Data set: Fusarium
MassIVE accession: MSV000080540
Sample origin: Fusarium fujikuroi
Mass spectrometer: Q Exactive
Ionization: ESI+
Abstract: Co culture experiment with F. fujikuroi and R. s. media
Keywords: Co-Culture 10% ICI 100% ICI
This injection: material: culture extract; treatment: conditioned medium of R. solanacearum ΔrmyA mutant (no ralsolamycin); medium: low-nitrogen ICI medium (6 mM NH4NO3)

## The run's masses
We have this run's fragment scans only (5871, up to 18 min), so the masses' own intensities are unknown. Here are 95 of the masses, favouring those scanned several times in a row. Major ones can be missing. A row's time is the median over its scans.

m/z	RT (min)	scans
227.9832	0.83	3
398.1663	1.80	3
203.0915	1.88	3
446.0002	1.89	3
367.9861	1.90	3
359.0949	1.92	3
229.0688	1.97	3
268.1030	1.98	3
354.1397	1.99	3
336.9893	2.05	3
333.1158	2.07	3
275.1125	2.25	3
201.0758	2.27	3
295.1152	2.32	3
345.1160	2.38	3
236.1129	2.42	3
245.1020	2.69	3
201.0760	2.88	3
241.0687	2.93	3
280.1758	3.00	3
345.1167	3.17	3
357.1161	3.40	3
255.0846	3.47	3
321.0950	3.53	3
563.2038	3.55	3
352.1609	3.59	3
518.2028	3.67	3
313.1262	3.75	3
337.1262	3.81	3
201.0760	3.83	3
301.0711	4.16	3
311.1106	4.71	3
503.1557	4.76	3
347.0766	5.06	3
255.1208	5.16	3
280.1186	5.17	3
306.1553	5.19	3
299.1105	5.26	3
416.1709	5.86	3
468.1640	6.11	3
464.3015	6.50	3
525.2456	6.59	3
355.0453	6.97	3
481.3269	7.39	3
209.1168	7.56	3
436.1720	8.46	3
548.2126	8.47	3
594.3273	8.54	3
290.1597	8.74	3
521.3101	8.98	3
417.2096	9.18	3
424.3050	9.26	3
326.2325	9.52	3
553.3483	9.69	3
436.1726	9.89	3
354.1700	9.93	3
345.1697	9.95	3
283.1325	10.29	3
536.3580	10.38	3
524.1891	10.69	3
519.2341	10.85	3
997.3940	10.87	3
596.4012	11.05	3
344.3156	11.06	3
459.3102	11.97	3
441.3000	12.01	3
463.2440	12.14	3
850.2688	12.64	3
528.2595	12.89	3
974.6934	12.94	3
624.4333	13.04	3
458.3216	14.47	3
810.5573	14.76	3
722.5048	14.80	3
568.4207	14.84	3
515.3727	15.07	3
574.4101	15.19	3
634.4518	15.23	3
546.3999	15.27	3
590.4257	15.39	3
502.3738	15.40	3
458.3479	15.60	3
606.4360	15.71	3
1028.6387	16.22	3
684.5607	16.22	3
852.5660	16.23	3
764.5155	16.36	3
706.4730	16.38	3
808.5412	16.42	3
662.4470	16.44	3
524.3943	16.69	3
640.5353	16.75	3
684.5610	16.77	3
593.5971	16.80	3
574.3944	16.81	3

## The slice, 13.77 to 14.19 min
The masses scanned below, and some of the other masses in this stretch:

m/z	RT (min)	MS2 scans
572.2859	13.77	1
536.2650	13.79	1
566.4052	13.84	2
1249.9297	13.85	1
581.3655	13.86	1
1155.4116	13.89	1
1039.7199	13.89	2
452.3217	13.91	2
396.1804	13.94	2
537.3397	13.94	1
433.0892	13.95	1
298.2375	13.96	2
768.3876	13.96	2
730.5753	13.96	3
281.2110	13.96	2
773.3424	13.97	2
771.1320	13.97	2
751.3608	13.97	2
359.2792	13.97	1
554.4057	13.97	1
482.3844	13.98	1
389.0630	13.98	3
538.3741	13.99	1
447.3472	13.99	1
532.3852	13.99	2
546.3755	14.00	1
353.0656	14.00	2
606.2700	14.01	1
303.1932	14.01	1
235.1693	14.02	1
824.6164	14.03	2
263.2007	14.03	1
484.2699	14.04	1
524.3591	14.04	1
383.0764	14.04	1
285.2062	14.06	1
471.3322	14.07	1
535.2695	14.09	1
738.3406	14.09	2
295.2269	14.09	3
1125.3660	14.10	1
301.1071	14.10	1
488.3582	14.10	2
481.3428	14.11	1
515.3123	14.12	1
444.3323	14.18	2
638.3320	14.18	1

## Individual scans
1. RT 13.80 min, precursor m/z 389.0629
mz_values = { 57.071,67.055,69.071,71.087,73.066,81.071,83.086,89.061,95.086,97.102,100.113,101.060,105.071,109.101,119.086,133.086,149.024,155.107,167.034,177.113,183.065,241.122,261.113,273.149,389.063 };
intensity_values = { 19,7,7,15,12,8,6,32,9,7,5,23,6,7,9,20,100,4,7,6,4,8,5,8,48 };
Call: By mass alone: 133.086 C6H13O3+, 119.086 C9H11+, 109.101 C8H13+, 105.071 C8H9+, 101.060 C5H9O2+, 97.102 C7H13+, 95.086 C7H11+, 89.061 C4H9O2+, 83.086 C6H11+, 81.071 C6H9+, 73.066 C4H9O+, 69.071 C5H9+, 67.055 C5H7+. Commonly read as 133.086 (polyethylene glycol unit), 89.061 (polyethylene glycol unit), though other structures fit. Tentative formulas, best first: C15H18O10P+, score 0.25; C20H14NaO7+, score 0.25.

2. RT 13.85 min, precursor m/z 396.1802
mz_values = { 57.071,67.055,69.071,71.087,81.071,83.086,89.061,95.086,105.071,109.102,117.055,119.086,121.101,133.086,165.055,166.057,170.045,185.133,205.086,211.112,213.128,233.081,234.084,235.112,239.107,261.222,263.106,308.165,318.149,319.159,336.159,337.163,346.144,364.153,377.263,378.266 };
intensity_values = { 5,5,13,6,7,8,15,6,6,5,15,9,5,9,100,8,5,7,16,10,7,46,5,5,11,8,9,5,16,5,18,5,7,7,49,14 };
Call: Best ion formula, uncertain: C23H26NO5+.
Peak formulas, by exact mass:
- 346.144 = C22H20NO3+
- 336.159 = C21H22NO3+
- 318.149 = C21H20NO2+
- 308.165 = C20H22NO2+
- 239.107 = C16H15O2+
- 235.112 = C17H15O+
- 233.081 = C13H13O4+
- 213.128 = C15H17O+
- 211.112 = C15H15O+
- 205.086 = C12H13O3+
- 185.133 = C14H17+
- 170.045 = C7H8NO4+
- 165.055 = C9H9O3+
- 121.101 = C9H13+
- 119.086 = C9H11+
- 117.055 = C5H9O3+
- 109.102 = C8H13+
- 105.071 = C8H9+
- 95.086 = C7H11+
- 83.086 = C6H11+
- 81.071 = C6H9+
- 71.087 = C5H11+
- 69.071 = C5H9+
- 67.055 = C5H7+
- 57.071 = C4H9+

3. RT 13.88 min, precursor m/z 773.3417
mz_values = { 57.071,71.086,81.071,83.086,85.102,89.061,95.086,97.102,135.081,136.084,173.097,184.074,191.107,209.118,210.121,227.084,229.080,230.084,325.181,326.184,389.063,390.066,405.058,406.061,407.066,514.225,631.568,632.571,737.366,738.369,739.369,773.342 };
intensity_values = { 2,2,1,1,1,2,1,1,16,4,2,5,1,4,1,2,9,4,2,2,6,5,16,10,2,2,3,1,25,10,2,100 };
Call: Neutral losses: HCl to 737.366. By mass alone: 135.081 C9H11O+, 89.061 C4H9O2+, 85.102 C6H13+, 71.086 C5H11+.

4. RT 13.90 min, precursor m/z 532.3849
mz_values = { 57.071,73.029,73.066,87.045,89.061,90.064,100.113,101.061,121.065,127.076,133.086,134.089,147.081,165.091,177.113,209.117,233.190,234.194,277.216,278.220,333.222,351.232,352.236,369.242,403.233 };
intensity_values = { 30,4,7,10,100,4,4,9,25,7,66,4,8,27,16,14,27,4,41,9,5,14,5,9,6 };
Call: Likely CC(C)(C)CC(C)(C)c1ccc(OCCOCCOCCOCCOCCOCCOCCO)cc1 (C28H50O8, [M+NH4]+). Class: Benzene and substituted derivatives.
Possible structures for C28H50O8 [M+NH4]+ (probability):
- CC(C)(C)CC(C)(C)c1ccc(OCCOCCOCCOCCOCCOCCOCCO)cc1: 76%
- none of these: 24%
Peak formulas, by exact mass:
- 403.233 = C20H35O8+ (piece *c1ccc(OCCOCCOCCOCCOCCOCCOCCO)cc1)
- 277.216 = C18H29O2+ (piece *CCOCCOc1ccc(C(C)(C)CC(C)(C)C)cc1)
- 233.190 = C16H25O+ (piece *CCOc1ccc(C(C)(C)CC(C)(C)C)cc1)
- 165.091 = C10H13O2+
- 147.081 = C10H11O+
- 127.076 = C7H11O2+
- 121.065 = C8H9O+
- 101.061 = C5H9O2+
- 87.045 = C4H7O2+
- 73.066 = C4H9O+
- 73.029 = C3H5O2+
- 57.071 = C4H9+ (piece *C(C)(C)C)

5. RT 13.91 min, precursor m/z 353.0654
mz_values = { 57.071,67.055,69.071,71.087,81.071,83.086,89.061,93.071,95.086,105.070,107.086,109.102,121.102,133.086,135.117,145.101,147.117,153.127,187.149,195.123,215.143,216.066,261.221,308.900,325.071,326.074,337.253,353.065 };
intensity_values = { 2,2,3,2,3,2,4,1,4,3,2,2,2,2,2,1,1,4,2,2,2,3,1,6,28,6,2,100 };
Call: Best ion formula, uncertain: C19H13O7+. This scan alone may not settle the call.

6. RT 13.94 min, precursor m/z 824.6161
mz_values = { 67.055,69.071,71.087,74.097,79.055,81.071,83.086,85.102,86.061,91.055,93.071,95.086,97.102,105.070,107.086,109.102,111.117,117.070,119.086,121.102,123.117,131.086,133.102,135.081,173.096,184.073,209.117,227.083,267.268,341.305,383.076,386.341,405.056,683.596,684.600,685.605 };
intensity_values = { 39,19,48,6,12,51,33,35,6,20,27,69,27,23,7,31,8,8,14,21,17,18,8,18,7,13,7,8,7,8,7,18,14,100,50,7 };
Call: The ion is C47H87NO8P+. Class: Glycerophospholipids.
Peak formulas, by exact mass:
- 386.341 = C26H44NO+
- 341.305 = C21H41O3+
- 267.268 = C18H35O+
- 209.117 = C12H17O3+
- 184.073 = C5H15NO4P+
- 173.096 = C12H13O+
- 135.081 = C9H11O+
- 133.102 = C10H13+
- 131.086 = C10H11+
- 123.117 = C9H15+
- 121.102 = C9H13+
- 119.086 = C9H11+
- 117.070 = C9H9+
- 111.117 = C8H15+
- 109.102 = C8H13+
- 107.086 = C8H11+
- 105.070 = C8H9+
- 97.102 = C7H13+
- 95.086 = C7H11+
- 93.071 = C7H9+
- 91.055 = C7H7+
- 86.061 = C4H8NO+
- 85.102 = C6H13+
- 83.086 = C6H11+
- 81.071 = C6H9+
- 79.055 = C6H7+
- 74.097 = C4H12N+
- 71.087 = C5H11+
- 69.071 = C5H9+
- 67.055 = C5H7+

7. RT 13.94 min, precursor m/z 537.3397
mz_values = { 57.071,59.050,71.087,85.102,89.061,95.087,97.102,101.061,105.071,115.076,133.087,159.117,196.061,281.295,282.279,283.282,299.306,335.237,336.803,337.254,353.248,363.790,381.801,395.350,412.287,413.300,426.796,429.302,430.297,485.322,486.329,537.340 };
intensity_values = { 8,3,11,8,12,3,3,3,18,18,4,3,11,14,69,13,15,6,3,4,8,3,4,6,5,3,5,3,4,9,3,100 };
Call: Appears at about the same time as scan 4, and together they fit one molecule, C28H50O8, as [M+NH4]+ there and [M+Na]+ here. So this ion is probably C28H50NaO8+.

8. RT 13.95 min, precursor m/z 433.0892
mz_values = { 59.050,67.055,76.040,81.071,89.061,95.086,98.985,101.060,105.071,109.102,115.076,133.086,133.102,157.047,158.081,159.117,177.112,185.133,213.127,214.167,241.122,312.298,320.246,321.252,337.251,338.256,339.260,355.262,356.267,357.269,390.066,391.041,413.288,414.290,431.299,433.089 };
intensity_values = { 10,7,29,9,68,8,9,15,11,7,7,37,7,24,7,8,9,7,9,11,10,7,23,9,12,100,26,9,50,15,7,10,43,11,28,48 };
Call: Best ion formula, uncertain: C22H18NaO8+. Some main peaks are unassigned, so the spectrum may be mixed.

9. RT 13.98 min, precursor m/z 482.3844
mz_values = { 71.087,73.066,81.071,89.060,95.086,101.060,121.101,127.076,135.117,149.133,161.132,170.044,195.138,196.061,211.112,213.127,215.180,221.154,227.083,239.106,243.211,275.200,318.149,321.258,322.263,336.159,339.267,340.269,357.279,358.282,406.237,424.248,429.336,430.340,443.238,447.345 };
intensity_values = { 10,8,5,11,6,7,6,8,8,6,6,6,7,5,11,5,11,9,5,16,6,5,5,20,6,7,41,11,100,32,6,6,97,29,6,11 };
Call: The ion is C28H52NO5+. Some main peaks are unassigned, so the spectrum may be mixed.

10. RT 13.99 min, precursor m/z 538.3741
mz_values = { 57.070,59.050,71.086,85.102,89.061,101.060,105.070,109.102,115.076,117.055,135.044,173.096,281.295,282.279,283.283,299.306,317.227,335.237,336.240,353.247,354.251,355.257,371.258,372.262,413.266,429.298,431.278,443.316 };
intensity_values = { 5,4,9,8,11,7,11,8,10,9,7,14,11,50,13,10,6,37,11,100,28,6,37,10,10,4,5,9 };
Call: C30H52NO7+; most likely C30H48O7 as [M+NH4]+. No structure assigned. Some main peaks are unassigned, so the spectrum may be mixed.

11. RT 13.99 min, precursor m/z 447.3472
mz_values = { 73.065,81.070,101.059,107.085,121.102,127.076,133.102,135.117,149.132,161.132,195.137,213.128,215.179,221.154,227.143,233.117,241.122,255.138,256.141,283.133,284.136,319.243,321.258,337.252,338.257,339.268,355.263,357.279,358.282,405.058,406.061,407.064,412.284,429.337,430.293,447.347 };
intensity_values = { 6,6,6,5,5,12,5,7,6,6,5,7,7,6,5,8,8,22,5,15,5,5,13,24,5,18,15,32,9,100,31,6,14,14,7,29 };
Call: Best ion formula, uncertain: C28H47O4+. Some main peaks are unassigned, so the spectrum may be mixed.

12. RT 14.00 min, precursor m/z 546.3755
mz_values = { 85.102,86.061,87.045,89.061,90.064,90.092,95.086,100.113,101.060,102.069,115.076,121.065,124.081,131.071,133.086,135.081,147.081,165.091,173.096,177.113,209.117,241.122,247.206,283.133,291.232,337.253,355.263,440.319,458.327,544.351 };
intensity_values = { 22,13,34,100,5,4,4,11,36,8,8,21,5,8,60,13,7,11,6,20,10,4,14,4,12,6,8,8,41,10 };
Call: By mass alone: 133.086 C6H13O3+, 121.065 C8H9O+, 101.060 C5H9O2+, 100.113 C6H14N+, 89.061 C4H9O2+, 87.045 C4H7O2+, 86.061 C4H8NO+, 85.102 C6H13+. Commonly read as 133.086 (polyethylene glycol unit), 89.061 (polyethylene glycol unit), though other structures fit. Tentative formulas, best first: C27H52N3O8+, score 0.10.

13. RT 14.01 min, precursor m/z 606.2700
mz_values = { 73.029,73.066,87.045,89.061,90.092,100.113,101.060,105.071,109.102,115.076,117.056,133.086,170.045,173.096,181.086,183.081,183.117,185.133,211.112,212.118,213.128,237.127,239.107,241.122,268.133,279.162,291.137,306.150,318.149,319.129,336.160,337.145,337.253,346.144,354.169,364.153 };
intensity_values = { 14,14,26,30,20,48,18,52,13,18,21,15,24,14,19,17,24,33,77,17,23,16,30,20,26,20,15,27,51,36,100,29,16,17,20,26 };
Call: By mass alone: 133.086 C6H13O3+, 117.056 C5H9O3+, 115.076 C6H11O2+, 109.102 C8H13+, 105.071 C8H9+, 101.060 C5H9O2+, 100.113 C6H14N+, 90.092 C4H12NO+, 89.061 C4H9O2+, 87.045 C4H7O2+, 73.066 C4H9O+, 73.029 C3H5O2+. Commonly read as 133.086 (polyethylene glycol unit), 89.061 (polyethylene glycol unit), though other structures fit.

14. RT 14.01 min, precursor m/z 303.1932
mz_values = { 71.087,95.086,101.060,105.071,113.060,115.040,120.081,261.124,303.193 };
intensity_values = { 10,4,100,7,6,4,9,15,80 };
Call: C17H28NaO3+; most likely C17H28O3 as [M+Na]+. No structure assigned. Another ion of the same compound would help confirm this.
Peak formulas, by exact mass:
- 303.193 = C17H28NaO3+ (precursor)
- 115.040 = C5H7O3+
- 113.060 = C6H9O2+
- 105.071 = C8H9+
- 101.060 = C5H9O2+
- 95.086 = C7H11+
- 71.087 = C5H11+

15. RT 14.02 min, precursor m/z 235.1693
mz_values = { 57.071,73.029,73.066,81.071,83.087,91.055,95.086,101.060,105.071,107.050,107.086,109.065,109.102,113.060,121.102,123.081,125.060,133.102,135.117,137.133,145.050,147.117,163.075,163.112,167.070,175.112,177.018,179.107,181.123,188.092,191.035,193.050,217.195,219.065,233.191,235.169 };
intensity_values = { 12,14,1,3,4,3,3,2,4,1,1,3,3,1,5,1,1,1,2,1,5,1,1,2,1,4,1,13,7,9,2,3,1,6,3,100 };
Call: C15H23O2+; most likely C15H22O2 as [M+H]+. No structure assigned.
Possible structures for C15H22O2 [M+H]+ (probability):
- 3,5-Ditert-butyl-4-hydroxybenzaldehyde, CC(C)(C)c1cc(C=O)cc(C(C)(C)C)c1O: 27%
- none of these: 73%
Peak formulas, by exact mass:
- 235.169 = C15H23O2+ (precursor)
- 181.123 = C11H17O2+
- 179.107 = C11H15O2+
- 175.112 = C12H15O+
- 163.112 = C11H15O+
- 163.075 = C10H11O2+
- 147.117 = C11H15+
- 137.133 = C10H17+
- 135.117 = C10H15+
- 133.102 = C10H13+
- 125.060 = C7H9O2+
- 123.081 = C8H11O+
- 121.102 = C9H13+
- 113.060 = C6H9O2+
- 109.102 = C8H13+
- 109.065 = C7H9O+
- 107.086 = C8H11+
- 107.050 = C7H7O+
- 105.071 = C8H9+
- 101.060 = C5H9O2+
- 95.086 = C7H11+
- 91.055 = C7H7+
- 83.087 = C6H11+
- 81.071 = C6H9+
- 73.066 = C4H9O+
- 73.029 = C3H5O2+
- 57.071 = C4H9+

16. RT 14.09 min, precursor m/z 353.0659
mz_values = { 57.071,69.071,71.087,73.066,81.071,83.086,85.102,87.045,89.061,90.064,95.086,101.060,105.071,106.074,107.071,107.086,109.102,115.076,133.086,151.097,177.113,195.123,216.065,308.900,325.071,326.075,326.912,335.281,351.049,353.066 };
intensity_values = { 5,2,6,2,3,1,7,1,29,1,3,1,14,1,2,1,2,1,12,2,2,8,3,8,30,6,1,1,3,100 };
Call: Best ion formula, uncertain: C19H13O7+.

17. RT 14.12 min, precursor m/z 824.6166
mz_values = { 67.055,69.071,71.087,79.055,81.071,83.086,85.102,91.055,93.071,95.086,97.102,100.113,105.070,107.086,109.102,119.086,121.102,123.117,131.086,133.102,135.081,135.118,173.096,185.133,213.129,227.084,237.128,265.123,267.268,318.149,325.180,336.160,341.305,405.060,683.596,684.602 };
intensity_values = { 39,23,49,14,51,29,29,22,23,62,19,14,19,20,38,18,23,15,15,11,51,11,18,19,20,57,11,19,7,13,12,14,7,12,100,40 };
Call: Fragments are those of a phosphatidylethanolamine. Mass fits PE 42:4, C47H86NO8P, as [M+H]+.
Peak formulas, by exact mass:
- 265.123 = C18H17O2+
- 237.128 = C17H17O+
- 227.084 = C11H16O3P+
- 213.129 = C15H17O+
- 185.133 = C14H17+
- 173.096 = C12H13O+
- 135.118 = C10H15+
- 135.081 = C9H11O+
- 133.102 = C10H13+
- 131.086 = C10H11+
- 123.117 = C9H15+
- 121.102 = C9H13+
- 119.086 = C9H11+
- 109.102 = C8H13+
- 107.086 = C8H11+
- 105.070 = C8H9+
- 100.113 = C6H14N+
- 97.102 = C7H13+
- 95.086 = C7H11+
- 93.071 = C7H9+
- 91.055 = C7H7+
- 85.102 = C6H13+
- 83.086 = C6H11+
- 81.071 = C6H9+
- 79.055 = C6H7+
- 71.087 = C5H11+
- 69.071 = C5H9+
- 67.055 = C5H7+

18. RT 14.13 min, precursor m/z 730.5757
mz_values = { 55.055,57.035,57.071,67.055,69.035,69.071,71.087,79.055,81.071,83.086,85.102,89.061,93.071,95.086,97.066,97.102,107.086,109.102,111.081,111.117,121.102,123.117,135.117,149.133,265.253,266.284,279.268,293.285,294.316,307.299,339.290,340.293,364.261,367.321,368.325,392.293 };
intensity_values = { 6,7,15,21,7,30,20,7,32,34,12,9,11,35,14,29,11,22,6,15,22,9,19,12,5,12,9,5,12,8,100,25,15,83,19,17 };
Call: The ion is C41H81NO7P+. Class: Glycerophospholipids.
Peak formulas, by exact mass:
- 392.293 = C20H43NO4P+
- 367.321 = C23H43O3+
- 364.261 = C18H39NO4P+
- 339.290 = C21H39O3+
- 307.299 = C21H39O+
- 294.316 = C20H40N+
- 293.285 = C20H37O+
- 279.268 = C19H35O+
- 265.253 = C18H33O+
- 149.133 = C11H17+
- 135.117 = C10H15+
- 123.117 = C9H15+
- 121.102 = C9H13+
- 111.117 = C8H15+
- 111.081 = C7H11O+
- 109.102 = C8H13+
- 107.086 = C8H11+
- 97.102 = C7H13+
- 97.066 = C6H9O+
- 95.086 = C7H11+
- 93.071 = C7H9+
- 85.102 = C6H13+
- 83.086 = C6H11+
- 81.071 = C6H9+
- 79.055 = C6H7+
- 71.087 = C5H11+
- 69.071 = C5H9+
- 69.035 = C4H5O+
- 67.055 = C5H7+
- 57.071 = C4H9+
- 57.035 = C3H5O+
- 55.055 = C4H7+

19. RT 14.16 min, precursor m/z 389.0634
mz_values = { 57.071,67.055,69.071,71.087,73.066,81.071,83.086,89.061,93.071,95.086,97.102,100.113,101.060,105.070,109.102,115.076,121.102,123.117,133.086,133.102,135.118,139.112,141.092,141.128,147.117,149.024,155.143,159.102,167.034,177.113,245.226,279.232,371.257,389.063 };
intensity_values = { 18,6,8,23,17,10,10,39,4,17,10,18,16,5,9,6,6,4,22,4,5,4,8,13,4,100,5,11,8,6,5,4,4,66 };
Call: By mass alone: 159.102 C8H15O3+, 141.128 C9H17O+, 141.092 C8H13O2+, 133.086 C6H13O3+, 121.102 C9H13+, 115.076 C6H11O2+, 109.102 C8H13+, 101.060 C5H9O2+, 100.113 C6H14N+, 97.102 C7H13+, 95.086 C7H11+, 89.061 C4H9O2+, 83.086 C6H11+, 81.071 C6H9+, 73.066 C4H9O+, 71.087 C5H11+, 69.071 C5H9+, 67.055 C5H7+. Commonly read as 133.086 (polyethylene glycol unit), 89.061 (polyethylene glycol unit), though other structures fit.

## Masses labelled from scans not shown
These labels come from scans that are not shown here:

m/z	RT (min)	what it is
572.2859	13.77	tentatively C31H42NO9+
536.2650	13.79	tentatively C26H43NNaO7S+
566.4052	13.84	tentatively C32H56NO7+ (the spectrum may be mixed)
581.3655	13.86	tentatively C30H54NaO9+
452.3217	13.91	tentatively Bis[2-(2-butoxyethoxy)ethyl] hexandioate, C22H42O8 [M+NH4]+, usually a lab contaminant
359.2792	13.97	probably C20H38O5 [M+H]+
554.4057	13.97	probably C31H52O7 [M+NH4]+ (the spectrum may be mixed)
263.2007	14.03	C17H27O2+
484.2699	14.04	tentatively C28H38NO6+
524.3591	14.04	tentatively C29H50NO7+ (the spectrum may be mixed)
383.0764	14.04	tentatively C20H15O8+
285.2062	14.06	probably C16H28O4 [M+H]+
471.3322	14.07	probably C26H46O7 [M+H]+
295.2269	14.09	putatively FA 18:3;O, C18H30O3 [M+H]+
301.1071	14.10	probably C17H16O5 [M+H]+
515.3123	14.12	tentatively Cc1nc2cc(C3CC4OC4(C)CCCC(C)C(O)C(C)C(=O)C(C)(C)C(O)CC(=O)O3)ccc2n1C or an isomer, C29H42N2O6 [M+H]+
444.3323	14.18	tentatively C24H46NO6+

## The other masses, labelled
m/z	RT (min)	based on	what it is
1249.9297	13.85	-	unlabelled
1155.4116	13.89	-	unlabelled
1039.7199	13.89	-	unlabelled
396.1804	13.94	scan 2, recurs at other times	tentatively C23H26NO5+ (perhaps background, or a peak's tail)
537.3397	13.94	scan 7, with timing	probably [M+Na]+ of the molecule that gives 532.3852 (C28H50O8), usually a lab contaminant
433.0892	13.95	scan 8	tentatively C22H18NaO8+ (the spectrum may be mixed)
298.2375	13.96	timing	probably [M+NH4]+ of the molecule that gives 303.1932 (C17H28O3)
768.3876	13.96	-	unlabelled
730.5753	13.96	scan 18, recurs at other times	C41H81NO7P+ (perhaps background, or a peak's tail)
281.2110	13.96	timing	probably [M+H]+ of the molecule that gives 303.1932 (C17H28O3)
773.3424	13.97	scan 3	unlabelled
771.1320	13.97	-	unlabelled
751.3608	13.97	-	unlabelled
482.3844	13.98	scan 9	probably C28H52NO5+ (the spectrum may be mixed)
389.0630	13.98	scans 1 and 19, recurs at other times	unlabelled (perhaps background, or a peak's tail)
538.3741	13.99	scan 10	probably C30H48O7 [M+NH4]+ (the spectrum may be mixed)
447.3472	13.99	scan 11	tentatively C28H47O4+ (the spectrum may be mixed)
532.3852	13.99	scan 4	likely CC(C)(C)CC(C)(C)c1ccc(OCCOCCOCCOCCOCCOCCOCCO)cc1, C28H50O8 [M+NH4]+, usually a lab contaminant
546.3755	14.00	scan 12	unlabelled
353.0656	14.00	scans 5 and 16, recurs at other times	tentatively C19H13O7+ (perhaps background, or a peak's tail)
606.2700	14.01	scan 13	unlabelled
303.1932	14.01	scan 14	probably C17H28O3 [M+Na]+
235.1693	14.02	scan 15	probably C15H22O2 [M+H]+
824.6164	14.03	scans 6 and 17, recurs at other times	PE 42:4, C47H86NO8P [M+H]+ (perhaps background, or a peak's tail)
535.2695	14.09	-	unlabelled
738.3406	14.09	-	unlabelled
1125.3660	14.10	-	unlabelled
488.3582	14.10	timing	probably [M+NH4]+ of the molecule that gives 471.3322 (C26H46O7)
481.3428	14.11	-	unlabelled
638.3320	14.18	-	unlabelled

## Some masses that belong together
- At 13.99 min, 2 masses probably come from one molecule, likely CC(C)(C)CC(C)(C)c1ccc(OCCOCCOCCOCCOCCOCCOCCO)cc1 (C28H50O8), usually a lab contaminant: 532.3852 [M+NH4]+ and 537.3397 [M+Na]+.
- At 14.01 min, 3 masses probably come from one molecule, C17H28O3: 303.1932 [M+Na]+, 281.2110 [M+H]+ and 298.2375 [M+NH4]+.
- At 14.07 min, 2 masses probably come from one molecule, C26H46O7: 471.3322 [M+H]+ and 488.3582 [M+NH4]+.